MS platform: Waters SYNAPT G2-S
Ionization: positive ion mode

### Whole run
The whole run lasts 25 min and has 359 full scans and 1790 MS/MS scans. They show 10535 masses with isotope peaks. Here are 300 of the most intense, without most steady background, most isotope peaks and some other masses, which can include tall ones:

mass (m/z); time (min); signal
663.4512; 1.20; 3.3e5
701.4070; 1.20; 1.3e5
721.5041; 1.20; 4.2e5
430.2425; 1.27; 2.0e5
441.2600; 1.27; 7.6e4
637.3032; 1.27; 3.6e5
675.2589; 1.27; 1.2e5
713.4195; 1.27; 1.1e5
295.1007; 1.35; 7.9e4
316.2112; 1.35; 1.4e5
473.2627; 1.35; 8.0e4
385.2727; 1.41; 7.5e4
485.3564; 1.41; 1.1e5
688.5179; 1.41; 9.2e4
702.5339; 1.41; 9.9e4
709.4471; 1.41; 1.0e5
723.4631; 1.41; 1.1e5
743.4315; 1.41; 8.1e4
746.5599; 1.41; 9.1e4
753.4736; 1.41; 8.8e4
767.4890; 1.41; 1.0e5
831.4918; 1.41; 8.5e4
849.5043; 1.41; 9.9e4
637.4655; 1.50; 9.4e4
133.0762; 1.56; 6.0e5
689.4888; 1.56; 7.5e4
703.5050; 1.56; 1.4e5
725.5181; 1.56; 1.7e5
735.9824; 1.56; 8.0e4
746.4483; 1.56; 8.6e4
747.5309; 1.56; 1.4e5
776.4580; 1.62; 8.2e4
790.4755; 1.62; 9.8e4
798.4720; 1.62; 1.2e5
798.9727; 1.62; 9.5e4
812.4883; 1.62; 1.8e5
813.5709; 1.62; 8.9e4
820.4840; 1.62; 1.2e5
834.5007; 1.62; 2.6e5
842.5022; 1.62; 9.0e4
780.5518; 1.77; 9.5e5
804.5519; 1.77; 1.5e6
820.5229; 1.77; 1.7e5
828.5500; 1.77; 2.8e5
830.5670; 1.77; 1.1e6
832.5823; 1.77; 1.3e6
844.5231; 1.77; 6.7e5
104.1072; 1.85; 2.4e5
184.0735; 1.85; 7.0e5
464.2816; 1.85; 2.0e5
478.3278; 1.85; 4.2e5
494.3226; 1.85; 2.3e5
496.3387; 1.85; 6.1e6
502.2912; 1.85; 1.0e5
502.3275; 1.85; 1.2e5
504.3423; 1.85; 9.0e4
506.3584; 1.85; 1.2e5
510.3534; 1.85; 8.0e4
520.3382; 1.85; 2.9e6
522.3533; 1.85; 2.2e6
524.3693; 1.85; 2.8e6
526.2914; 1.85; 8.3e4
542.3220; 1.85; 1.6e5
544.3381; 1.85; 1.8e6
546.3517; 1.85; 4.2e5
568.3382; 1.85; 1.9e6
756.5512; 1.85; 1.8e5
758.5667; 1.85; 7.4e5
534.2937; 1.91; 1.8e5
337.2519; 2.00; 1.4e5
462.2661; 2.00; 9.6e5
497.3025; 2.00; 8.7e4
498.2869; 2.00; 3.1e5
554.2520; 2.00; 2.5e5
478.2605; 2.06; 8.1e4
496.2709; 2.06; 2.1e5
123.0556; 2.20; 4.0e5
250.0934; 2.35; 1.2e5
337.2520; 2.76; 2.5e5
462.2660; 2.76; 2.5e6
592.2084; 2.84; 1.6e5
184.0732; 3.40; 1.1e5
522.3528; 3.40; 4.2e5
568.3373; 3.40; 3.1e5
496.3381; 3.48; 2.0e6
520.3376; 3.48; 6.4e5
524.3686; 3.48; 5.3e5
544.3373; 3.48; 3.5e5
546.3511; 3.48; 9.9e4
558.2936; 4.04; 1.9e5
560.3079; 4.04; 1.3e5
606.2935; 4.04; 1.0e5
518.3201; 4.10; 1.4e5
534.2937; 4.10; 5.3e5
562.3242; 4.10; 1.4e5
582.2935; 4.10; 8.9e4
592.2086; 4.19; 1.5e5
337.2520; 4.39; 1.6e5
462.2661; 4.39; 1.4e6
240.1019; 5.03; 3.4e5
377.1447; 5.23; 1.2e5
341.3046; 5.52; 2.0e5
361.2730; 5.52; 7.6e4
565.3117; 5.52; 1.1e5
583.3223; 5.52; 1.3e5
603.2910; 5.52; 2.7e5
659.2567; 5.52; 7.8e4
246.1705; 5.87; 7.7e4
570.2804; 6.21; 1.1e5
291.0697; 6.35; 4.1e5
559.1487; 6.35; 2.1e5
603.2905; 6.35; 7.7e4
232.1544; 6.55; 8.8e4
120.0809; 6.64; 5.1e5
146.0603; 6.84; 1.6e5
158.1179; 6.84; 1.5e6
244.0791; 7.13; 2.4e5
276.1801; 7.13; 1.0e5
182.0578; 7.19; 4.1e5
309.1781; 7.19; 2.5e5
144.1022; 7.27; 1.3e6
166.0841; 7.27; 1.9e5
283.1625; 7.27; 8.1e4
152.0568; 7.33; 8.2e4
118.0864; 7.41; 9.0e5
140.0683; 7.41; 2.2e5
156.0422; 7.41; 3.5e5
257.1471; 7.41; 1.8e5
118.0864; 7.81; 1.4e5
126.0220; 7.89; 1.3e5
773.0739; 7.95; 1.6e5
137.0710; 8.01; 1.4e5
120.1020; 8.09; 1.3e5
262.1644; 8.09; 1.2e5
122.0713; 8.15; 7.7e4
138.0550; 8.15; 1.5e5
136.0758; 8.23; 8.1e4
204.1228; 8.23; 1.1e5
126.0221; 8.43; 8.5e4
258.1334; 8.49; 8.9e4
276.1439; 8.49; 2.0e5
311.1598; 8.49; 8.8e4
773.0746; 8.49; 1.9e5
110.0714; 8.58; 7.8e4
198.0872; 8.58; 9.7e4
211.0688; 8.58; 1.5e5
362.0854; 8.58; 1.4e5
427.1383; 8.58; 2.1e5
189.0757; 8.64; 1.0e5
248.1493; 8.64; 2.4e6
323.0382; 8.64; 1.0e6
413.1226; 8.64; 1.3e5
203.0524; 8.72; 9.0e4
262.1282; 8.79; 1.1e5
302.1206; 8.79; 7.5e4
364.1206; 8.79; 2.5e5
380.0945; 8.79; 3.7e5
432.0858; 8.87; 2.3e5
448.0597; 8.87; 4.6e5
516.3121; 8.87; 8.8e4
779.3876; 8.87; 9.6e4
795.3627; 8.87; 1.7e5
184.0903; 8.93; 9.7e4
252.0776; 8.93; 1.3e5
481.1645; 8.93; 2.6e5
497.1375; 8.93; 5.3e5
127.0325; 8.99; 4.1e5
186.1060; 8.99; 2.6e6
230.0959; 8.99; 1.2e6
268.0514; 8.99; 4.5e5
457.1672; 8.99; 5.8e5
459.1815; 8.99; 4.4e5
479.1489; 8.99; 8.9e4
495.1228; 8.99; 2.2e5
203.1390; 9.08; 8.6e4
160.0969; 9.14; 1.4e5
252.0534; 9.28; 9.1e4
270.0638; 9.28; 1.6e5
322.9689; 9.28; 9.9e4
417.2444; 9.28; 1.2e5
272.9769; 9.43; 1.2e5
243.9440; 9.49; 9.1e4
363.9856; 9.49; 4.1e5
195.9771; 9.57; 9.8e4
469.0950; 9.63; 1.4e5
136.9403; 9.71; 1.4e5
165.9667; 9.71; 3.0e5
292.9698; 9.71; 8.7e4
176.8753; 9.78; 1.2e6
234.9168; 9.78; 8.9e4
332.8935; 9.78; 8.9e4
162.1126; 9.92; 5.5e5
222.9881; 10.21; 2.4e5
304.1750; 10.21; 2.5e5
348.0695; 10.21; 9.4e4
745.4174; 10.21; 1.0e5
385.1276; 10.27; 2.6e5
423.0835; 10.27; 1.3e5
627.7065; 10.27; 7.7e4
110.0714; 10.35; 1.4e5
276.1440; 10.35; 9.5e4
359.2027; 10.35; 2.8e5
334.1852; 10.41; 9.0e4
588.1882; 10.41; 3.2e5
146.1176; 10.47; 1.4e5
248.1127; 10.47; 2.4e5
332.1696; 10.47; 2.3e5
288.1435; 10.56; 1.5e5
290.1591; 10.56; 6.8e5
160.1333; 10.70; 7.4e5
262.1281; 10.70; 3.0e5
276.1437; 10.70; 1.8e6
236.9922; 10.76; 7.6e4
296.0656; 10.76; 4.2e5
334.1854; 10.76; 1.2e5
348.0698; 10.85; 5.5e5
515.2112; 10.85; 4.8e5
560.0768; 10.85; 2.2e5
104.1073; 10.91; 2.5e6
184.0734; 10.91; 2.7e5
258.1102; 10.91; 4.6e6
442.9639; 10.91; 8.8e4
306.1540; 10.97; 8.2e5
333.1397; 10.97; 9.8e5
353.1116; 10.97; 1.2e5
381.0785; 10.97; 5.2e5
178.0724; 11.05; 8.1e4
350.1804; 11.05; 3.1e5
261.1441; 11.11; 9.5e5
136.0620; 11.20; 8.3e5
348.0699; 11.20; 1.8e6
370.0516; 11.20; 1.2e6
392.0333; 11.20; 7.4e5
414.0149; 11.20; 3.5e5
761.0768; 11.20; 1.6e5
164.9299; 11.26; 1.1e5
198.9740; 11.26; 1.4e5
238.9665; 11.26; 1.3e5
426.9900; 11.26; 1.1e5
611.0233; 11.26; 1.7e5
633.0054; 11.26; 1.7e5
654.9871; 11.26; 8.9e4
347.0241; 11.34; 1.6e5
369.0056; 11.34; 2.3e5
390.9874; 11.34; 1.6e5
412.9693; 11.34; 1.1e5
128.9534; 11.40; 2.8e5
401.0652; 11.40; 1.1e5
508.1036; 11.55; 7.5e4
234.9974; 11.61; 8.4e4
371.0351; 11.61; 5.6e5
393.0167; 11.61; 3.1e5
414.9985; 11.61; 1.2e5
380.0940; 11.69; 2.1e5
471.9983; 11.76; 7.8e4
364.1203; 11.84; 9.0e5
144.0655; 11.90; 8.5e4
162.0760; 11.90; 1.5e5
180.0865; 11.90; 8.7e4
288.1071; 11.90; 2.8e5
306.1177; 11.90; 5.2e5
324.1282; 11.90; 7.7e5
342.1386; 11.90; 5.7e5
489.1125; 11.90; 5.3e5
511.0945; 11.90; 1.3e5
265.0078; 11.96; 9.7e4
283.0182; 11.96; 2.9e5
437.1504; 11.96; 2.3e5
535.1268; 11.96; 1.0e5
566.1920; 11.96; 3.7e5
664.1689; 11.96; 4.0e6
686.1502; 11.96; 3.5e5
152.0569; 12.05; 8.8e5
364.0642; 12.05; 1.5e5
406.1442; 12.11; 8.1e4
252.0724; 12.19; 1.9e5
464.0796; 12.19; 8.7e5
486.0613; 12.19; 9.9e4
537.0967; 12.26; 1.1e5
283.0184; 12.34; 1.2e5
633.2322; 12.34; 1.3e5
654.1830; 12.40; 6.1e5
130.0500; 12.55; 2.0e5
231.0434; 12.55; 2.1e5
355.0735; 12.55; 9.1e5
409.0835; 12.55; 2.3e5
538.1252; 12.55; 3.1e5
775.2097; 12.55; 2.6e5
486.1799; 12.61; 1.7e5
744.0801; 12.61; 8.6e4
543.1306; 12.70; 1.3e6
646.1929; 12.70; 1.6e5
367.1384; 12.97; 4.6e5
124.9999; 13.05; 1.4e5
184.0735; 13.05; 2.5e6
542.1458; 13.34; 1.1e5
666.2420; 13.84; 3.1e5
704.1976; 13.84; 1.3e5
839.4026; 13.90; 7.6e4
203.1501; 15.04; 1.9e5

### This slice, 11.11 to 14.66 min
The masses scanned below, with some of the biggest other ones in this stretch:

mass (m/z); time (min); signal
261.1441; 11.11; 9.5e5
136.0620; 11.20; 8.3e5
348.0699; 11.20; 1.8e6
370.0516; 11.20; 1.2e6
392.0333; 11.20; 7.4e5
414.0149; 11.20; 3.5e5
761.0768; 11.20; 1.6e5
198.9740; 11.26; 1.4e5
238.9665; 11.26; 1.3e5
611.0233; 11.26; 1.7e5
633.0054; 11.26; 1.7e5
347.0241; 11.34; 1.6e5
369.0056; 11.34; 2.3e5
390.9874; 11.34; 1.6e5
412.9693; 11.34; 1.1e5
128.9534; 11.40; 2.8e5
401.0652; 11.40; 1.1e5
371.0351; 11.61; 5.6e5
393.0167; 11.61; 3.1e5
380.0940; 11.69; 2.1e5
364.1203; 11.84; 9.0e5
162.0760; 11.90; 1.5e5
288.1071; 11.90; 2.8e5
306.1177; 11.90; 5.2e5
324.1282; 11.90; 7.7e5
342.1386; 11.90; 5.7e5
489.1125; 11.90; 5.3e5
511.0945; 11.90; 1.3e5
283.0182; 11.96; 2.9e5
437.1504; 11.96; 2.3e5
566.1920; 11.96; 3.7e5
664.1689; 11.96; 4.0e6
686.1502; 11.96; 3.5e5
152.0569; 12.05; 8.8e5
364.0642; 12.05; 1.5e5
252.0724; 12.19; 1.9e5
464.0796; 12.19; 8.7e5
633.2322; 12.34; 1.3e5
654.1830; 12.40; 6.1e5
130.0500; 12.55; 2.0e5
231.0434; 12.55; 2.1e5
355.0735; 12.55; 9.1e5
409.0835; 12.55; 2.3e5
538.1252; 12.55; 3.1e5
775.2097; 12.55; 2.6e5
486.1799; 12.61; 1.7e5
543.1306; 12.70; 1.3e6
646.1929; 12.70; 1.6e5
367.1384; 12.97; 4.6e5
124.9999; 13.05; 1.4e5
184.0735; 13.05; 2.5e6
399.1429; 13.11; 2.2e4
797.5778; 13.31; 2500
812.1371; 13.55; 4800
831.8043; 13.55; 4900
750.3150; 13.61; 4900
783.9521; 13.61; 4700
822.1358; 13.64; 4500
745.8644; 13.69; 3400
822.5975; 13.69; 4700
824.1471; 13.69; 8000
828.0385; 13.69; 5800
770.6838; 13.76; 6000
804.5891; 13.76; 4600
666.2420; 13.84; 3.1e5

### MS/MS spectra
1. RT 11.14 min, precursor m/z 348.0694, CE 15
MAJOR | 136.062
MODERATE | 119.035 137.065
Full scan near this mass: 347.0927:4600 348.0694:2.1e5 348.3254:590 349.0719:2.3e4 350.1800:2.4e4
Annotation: Likely adenosine 5'-monophosphate, Nc1ncnc2c1ncn2C1OC(COP(=O)(O)O)C(O)C1O or a close isomer (C10H14N5O7P, [M+H]+).
Possible structures for C10H14N5O7P [M+H]+ (probability):
- adenosine 5'-monophosphate, Nc1ncnc2c1ncn2C1OC(COP(=O)(O)O)C(O)C1O 0.30
- 3'-AMP, Nc1ncnc2c1ncn2C1OC(CO)C(OP(=O)(O)O)C1O 0.05
- 2'-Adenylic acid, Nc1ncnc2c1ncn2C1OC(CO)C(O)C1OP(=O)(O)O 0.04
- not listed 0.61
Peak formulas, by exact mass:
- 136.062 C5H6N5+
- 119.035 C5H3N4+

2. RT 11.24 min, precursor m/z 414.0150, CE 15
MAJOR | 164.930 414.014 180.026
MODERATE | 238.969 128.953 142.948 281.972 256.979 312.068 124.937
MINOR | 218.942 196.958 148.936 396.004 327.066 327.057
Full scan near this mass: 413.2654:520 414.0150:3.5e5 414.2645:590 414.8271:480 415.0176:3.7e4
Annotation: Likely inorganic or metal-containing ion.

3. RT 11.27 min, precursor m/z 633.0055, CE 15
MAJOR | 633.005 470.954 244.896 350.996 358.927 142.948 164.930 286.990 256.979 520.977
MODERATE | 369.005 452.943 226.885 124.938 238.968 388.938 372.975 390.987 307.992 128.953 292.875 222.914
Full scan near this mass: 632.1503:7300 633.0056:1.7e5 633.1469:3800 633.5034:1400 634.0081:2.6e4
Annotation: Likely inorganic or metal-containing ion.

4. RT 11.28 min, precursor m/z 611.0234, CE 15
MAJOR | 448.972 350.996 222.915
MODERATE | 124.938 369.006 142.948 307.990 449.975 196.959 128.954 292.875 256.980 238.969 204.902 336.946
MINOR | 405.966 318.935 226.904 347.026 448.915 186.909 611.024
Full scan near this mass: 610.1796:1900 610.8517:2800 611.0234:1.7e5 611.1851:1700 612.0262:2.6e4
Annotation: Likely inorganic or metal-containing ion.

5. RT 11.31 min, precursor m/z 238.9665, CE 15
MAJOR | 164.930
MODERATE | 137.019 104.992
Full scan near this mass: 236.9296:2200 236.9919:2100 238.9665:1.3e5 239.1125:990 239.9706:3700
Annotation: Likely inorganic or metal-containing ion.

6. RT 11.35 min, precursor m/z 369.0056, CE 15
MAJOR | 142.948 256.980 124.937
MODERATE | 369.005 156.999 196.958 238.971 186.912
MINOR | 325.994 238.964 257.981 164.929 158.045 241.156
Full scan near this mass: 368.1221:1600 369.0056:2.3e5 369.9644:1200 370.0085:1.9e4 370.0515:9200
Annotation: Likely inorganic or metal-containing ion.

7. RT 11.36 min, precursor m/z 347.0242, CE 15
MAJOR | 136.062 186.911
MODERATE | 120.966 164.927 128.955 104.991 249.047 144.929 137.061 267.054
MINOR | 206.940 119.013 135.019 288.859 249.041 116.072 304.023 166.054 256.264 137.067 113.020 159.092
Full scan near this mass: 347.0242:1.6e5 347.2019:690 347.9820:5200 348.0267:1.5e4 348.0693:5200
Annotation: Tentative composition C9H13N2NaO9P+.
Peak formulas, by exact mass:
- 249.047 C9H10N2NaO5+ (loss of H3PO4)
- 137.061 C8H9O2+

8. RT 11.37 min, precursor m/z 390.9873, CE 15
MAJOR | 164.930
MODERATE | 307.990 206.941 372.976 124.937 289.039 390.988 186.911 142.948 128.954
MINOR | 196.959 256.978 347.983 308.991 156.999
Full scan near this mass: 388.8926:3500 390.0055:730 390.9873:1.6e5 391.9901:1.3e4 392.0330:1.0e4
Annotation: Likely inorganic or metal-containing ion.

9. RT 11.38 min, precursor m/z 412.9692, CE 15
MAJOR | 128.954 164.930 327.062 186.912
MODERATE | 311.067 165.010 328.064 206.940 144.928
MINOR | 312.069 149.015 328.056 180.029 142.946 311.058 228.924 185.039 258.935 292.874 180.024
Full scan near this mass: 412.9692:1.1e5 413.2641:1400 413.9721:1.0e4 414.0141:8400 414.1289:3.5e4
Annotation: Likely inorganic or metal-containing ion.

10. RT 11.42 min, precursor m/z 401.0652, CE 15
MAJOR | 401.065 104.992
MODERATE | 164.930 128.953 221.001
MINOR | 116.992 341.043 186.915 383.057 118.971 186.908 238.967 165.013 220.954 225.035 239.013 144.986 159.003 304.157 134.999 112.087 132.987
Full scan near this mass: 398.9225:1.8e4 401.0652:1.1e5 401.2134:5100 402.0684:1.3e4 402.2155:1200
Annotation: Likely inorganic or metal-containing ion. A better scan would help confirm this.

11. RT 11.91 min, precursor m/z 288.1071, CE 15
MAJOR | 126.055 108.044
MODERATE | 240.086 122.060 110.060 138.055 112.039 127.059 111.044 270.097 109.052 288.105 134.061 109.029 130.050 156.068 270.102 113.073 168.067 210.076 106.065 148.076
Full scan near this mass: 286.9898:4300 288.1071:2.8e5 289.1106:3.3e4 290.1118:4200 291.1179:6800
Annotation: The ion is C12H18NO7+.
Peak formulas, by exact mass:
- 288.105 precursor
- 270.097 C12H16NO6+ (loss of H2O)
- 240.086 C11H14NO5+ (loss of CH4O2)
- 210.076 C10H12NO4+ (loss of C2H6O3)
- 148.076 C9H10NO+
- 138.055 C7H8NO2+
- 134.061 C8H8NO+
- 130.050 C5H8NO3+
- 126.055 C6H8NO2+
- 122.060 C7H8NO+
- 112.039 C5H6NO2+
- 111.044 C6H7O2+
- 110.060 C6H8NO+
- 109.052 C6H7NO+•
- 109.029 C6H5O2+
- 108.044 C6H6NO+
- 106.065 C7H8N+

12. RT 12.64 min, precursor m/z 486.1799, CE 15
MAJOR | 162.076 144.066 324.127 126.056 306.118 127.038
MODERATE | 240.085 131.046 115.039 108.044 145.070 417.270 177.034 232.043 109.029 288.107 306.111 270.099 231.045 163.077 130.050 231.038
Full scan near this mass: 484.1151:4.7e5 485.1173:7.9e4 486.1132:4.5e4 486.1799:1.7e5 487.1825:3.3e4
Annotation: The ion is C18H32NO14+.
Peak formulas, by exact mass:
- 306.118 C12H20NO8+
- 306.111 C16H18O6+•
- 288.107 C12H18NO7+
- 162.076 C6H12NO4+
- 144.066 C6H10NO3+
- 130.050 C5H8NO3+
- 127.038 C6H7O3+
- 126.056 C6H8NO2+
- 115.039 C5H7O3+
- 109.029 C6H5O2+
- 108.044 C6H6NO+

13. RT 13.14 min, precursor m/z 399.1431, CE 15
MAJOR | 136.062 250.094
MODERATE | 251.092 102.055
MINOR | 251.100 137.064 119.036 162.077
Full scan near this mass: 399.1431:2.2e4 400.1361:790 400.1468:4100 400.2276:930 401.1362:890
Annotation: The ion is C15H23N6O5S+.
Peak formulas, by exact mass:
- 250.094 C10H12N5O3+
- 136.062 C5H6N5+
- 102.055 C4H8NO2+

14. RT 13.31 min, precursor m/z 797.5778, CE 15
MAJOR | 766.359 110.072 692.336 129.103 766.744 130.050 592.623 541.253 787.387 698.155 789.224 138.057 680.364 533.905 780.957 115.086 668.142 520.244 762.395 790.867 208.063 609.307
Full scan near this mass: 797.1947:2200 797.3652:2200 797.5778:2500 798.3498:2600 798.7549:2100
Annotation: Tentative composition C44H82N2O8P+. This ion alone may not settle the call. Much of the strong signal is not assigned to this ion. The spectrum may be mixed.

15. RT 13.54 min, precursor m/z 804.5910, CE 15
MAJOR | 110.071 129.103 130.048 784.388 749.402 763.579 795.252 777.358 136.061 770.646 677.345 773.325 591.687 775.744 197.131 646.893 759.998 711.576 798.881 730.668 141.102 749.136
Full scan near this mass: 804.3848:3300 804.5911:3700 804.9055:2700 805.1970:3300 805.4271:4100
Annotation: Fragments with one fitting formula: 129.103 C6H13N2O+, 110.071 C5H8N3+. The spectrum may be mixed.

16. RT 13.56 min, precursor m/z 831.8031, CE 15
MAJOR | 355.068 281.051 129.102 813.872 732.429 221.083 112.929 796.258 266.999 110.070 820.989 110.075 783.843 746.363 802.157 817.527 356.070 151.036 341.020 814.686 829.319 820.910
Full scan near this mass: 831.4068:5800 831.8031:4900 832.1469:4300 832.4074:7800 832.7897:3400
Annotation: Fragments with one fitting formula: 110.070 C5H8N3+. The spectrum may be mixed.

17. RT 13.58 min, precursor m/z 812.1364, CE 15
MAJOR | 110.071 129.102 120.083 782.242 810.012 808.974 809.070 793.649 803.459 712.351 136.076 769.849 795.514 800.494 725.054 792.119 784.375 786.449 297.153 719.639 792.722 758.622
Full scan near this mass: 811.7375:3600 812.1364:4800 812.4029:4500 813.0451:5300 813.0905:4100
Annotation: Fragments with one fitting formula: 136.076 C8H10NO+, 129.102 C6H13N2O+. The spectrum may be mixed.

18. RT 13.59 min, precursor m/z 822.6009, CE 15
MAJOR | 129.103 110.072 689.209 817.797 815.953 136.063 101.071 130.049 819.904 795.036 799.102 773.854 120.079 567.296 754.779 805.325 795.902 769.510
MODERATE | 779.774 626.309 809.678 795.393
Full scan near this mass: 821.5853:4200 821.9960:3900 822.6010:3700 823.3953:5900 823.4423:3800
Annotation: Fragments with one fitting formula: 130.049 C5H8NO3+, 129.103 C6H13N2O+, 101.071 C4H9N2O+. The spectrum may be mixed.

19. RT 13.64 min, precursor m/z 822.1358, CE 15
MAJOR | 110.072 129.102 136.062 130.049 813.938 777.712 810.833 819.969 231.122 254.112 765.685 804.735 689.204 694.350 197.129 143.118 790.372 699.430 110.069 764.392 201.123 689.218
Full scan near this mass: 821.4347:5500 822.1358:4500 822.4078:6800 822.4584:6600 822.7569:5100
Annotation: Fragments with one fitting formula: 143.118 C7H15N2O+, 130.049 C5H8NO3+. The spectrum may be mixed.

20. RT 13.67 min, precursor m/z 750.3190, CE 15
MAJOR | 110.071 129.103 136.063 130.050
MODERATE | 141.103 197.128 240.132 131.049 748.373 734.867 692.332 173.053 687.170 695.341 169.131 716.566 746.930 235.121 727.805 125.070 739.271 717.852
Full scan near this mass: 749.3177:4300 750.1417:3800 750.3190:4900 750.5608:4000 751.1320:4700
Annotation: Fragments with one fitting formula: 141.103 C7H13N2O+, 130.050 C5H8NO3+, 129.103 C6H13N2O+, 110.071 C5H8N3+. The spectrum may be mixed.

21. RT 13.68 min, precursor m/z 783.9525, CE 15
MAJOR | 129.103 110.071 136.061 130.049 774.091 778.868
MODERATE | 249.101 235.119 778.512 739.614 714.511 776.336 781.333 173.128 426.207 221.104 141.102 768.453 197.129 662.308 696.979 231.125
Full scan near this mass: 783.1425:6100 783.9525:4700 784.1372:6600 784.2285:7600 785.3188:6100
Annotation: Fragments with one fitting formula: 130.049 C5H8NO3+, 129.103 C6H13N2O+, 110.071 C5H8N3+. The spectrum may be mixed.

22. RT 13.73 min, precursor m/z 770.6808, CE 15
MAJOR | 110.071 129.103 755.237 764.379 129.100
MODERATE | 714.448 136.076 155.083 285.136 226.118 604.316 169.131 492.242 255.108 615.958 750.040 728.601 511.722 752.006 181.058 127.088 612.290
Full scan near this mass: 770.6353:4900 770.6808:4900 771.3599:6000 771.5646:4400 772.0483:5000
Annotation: Fragments with one fitting formula: 136.076 C8H10NO+, 110.071 C5H8N3+. The spectrum may be mixed.

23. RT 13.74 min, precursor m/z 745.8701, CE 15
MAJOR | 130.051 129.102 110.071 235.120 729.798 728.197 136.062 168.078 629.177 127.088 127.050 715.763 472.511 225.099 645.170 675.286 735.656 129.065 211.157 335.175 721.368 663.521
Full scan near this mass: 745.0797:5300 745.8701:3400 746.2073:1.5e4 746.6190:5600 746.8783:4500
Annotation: Fragments with one fitting formula: 129.102 C6H13N2O+, 129.065 C5H9N2O2+, 127.088 C6H11N2O+, 127.050 C5H7N2O2+, 110.071 C5H8N3+. The spectrum may be mixed.

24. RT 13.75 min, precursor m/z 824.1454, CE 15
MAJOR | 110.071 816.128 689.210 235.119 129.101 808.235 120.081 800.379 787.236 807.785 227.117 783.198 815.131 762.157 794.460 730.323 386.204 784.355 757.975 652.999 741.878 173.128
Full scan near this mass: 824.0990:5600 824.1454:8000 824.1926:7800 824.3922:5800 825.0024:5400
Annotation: Tentative composition C24H41N7O17P3S+. The spectrum may be mixed.

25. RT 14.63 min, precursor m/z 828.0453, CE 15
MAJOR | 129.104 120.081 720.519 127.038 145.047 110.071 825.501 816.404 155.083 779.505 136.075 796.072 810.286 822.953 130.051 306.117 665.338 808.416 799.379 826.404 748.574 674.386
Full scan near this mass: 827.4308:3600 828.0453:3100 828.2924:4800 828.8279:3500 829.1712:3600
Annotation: Fragments with one fitting formula: 120.081 C8H10N+, 110.071 C5H8N3+. The spectrum may be mixed.

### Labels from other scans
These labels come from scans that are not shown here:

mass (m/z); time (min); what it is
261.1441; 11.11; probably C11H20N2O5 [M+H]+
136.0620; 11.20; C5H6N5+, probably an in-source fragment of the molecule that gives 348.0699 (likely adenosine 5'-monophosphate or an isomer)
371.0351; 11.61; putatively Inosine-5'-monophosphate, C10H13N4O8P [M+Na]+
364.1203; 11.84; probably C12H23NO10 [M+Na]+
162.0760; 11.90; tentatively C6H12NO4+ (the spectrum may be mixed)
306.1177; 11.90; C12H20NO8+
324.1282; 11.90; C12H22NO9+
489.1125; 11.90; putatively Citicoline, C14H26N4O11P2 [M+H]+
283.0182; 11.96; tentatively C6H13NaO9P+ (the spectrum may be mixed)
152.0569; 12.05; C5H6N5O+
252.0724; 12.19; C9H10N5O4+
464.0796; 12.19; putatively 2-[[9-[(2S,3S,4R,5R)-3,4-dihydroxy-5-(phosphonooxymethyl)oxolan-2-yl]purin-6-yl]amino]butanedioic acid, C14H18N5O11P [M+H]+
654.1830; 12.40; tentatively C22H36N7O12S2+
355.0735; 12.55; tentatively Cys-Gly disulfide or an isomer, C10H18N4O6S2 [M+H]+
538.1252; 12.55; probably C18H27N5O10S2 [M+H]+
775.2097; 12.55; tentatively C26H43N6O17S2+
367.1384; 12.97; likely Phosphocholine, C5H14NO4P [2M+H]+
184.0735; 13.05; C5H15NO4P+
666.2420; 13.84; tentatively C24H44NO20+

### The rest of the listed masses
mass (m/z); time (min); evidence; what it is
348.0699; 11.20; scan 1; likely adenosine 5'-monophosphate or an isomer, C10H14N5O7P [M+H]+
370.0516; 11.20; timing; probably [M+Na]+ of the molecule that gives 348.0699 (likely adenosine 5'-monophosphate or an isomer)
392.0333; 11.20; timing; probably [M+2Na-H]+ of the molecule that gives 348.0699 (likely adenosine 5'-monophosphate or an isomer)
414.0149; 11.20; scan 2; probably an inorganic or metal-containing ion
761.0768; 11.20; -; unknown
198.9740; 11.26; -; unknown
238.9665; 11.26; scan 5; probably an inorganic or metal-containing ion
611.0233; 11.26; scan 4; probably an inorganic or metal-containing ion
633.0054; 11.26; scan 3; probably an inorganic or metal-containing ion
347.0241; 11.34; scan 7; tentatively C9H13N2NaO9P+
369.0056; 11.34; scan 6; probably an inorganic or metal-containing ion
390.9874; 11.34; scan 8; probably an inorganic or metal-containing ion
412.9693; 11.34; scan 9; probably an inorganic or metal-containing ion
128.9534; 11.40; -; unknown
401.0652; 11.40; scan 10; probably an inorganic or metal-containing ion
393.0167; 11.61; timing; probably [M+2Na-H]+ of the molecule that gives 371.0351 (putatively Inosine-5'-monophosphate)
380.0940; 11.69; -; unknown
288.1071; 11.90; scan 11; C12H18NO7+
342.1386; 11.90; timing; probably [M+H]+ of the molecule that gives 364.1203 (C12H23NO10)
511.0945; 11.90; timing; probably [M+Na]+ of the molecule that gives 489.1125 (putatively Citicoline)
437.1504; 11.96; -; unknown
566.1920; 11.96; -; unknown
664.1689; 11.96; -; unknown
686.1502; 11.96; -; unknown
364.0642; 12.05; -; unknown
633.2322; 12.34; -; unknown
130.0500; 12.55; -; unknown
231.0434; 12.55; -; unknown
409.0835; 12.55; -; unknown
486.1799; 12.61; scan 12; C18H32NO14+
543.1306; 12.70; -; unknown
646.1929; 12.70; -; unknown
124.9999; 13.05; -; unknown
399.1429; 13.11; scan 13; C15H23N6O5S+
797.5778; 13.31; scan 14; tentatively C44H82N2O8P+ (the spectrum may be mixed)
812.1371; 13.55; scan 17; unknown
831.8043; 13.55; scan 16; unknown
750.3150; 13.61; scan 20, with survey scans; probably an isotope peak of 749.9901
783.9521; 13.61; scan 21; unknown
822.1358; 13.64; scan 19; unknown
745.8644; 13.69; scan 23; unknown
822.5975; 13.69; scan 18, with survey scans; probably an isotope peak of 822.0906
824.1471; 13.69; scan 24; tentatively C24H41N7O17P3S+ (the spectrum may be mixed)
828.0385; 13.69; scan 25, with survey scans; probably an isotope peak of 827.3569
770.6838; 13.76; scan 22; unknown
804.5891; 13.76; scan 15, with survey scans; probably an isotope peak of 804.0739

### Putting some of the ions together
- At 11.20 min, 4 masses probably come from one molecule, likely adenosine 5'-monophosphate or an isomer (C10H14N5O7P): 348.0699 [M+H]+, 370.0516 [M+Na]+, 392.0333 [M+2Na-H]+ and 136.0620 fragment.
- At 11.61 min, 2 masses probably come from one molecule, putatively Inosine-5'-monophosphate (C10H13N4O8P): 371.0351 [M+Na]+ and 393.0167 [M+2Na-H]+.
- At 11.84 min, 2 masses probably come from one molecule, C12H23NO10: 364.1203 [M+Na]+ and 342.1386 [M+H]+.
- At 11.90 min, 2 masses probably come from one molecule, putatively Citicoline (C14H26N4O11P2): 489.1125 [M+H]+ and 511.0945 [M+Na]+.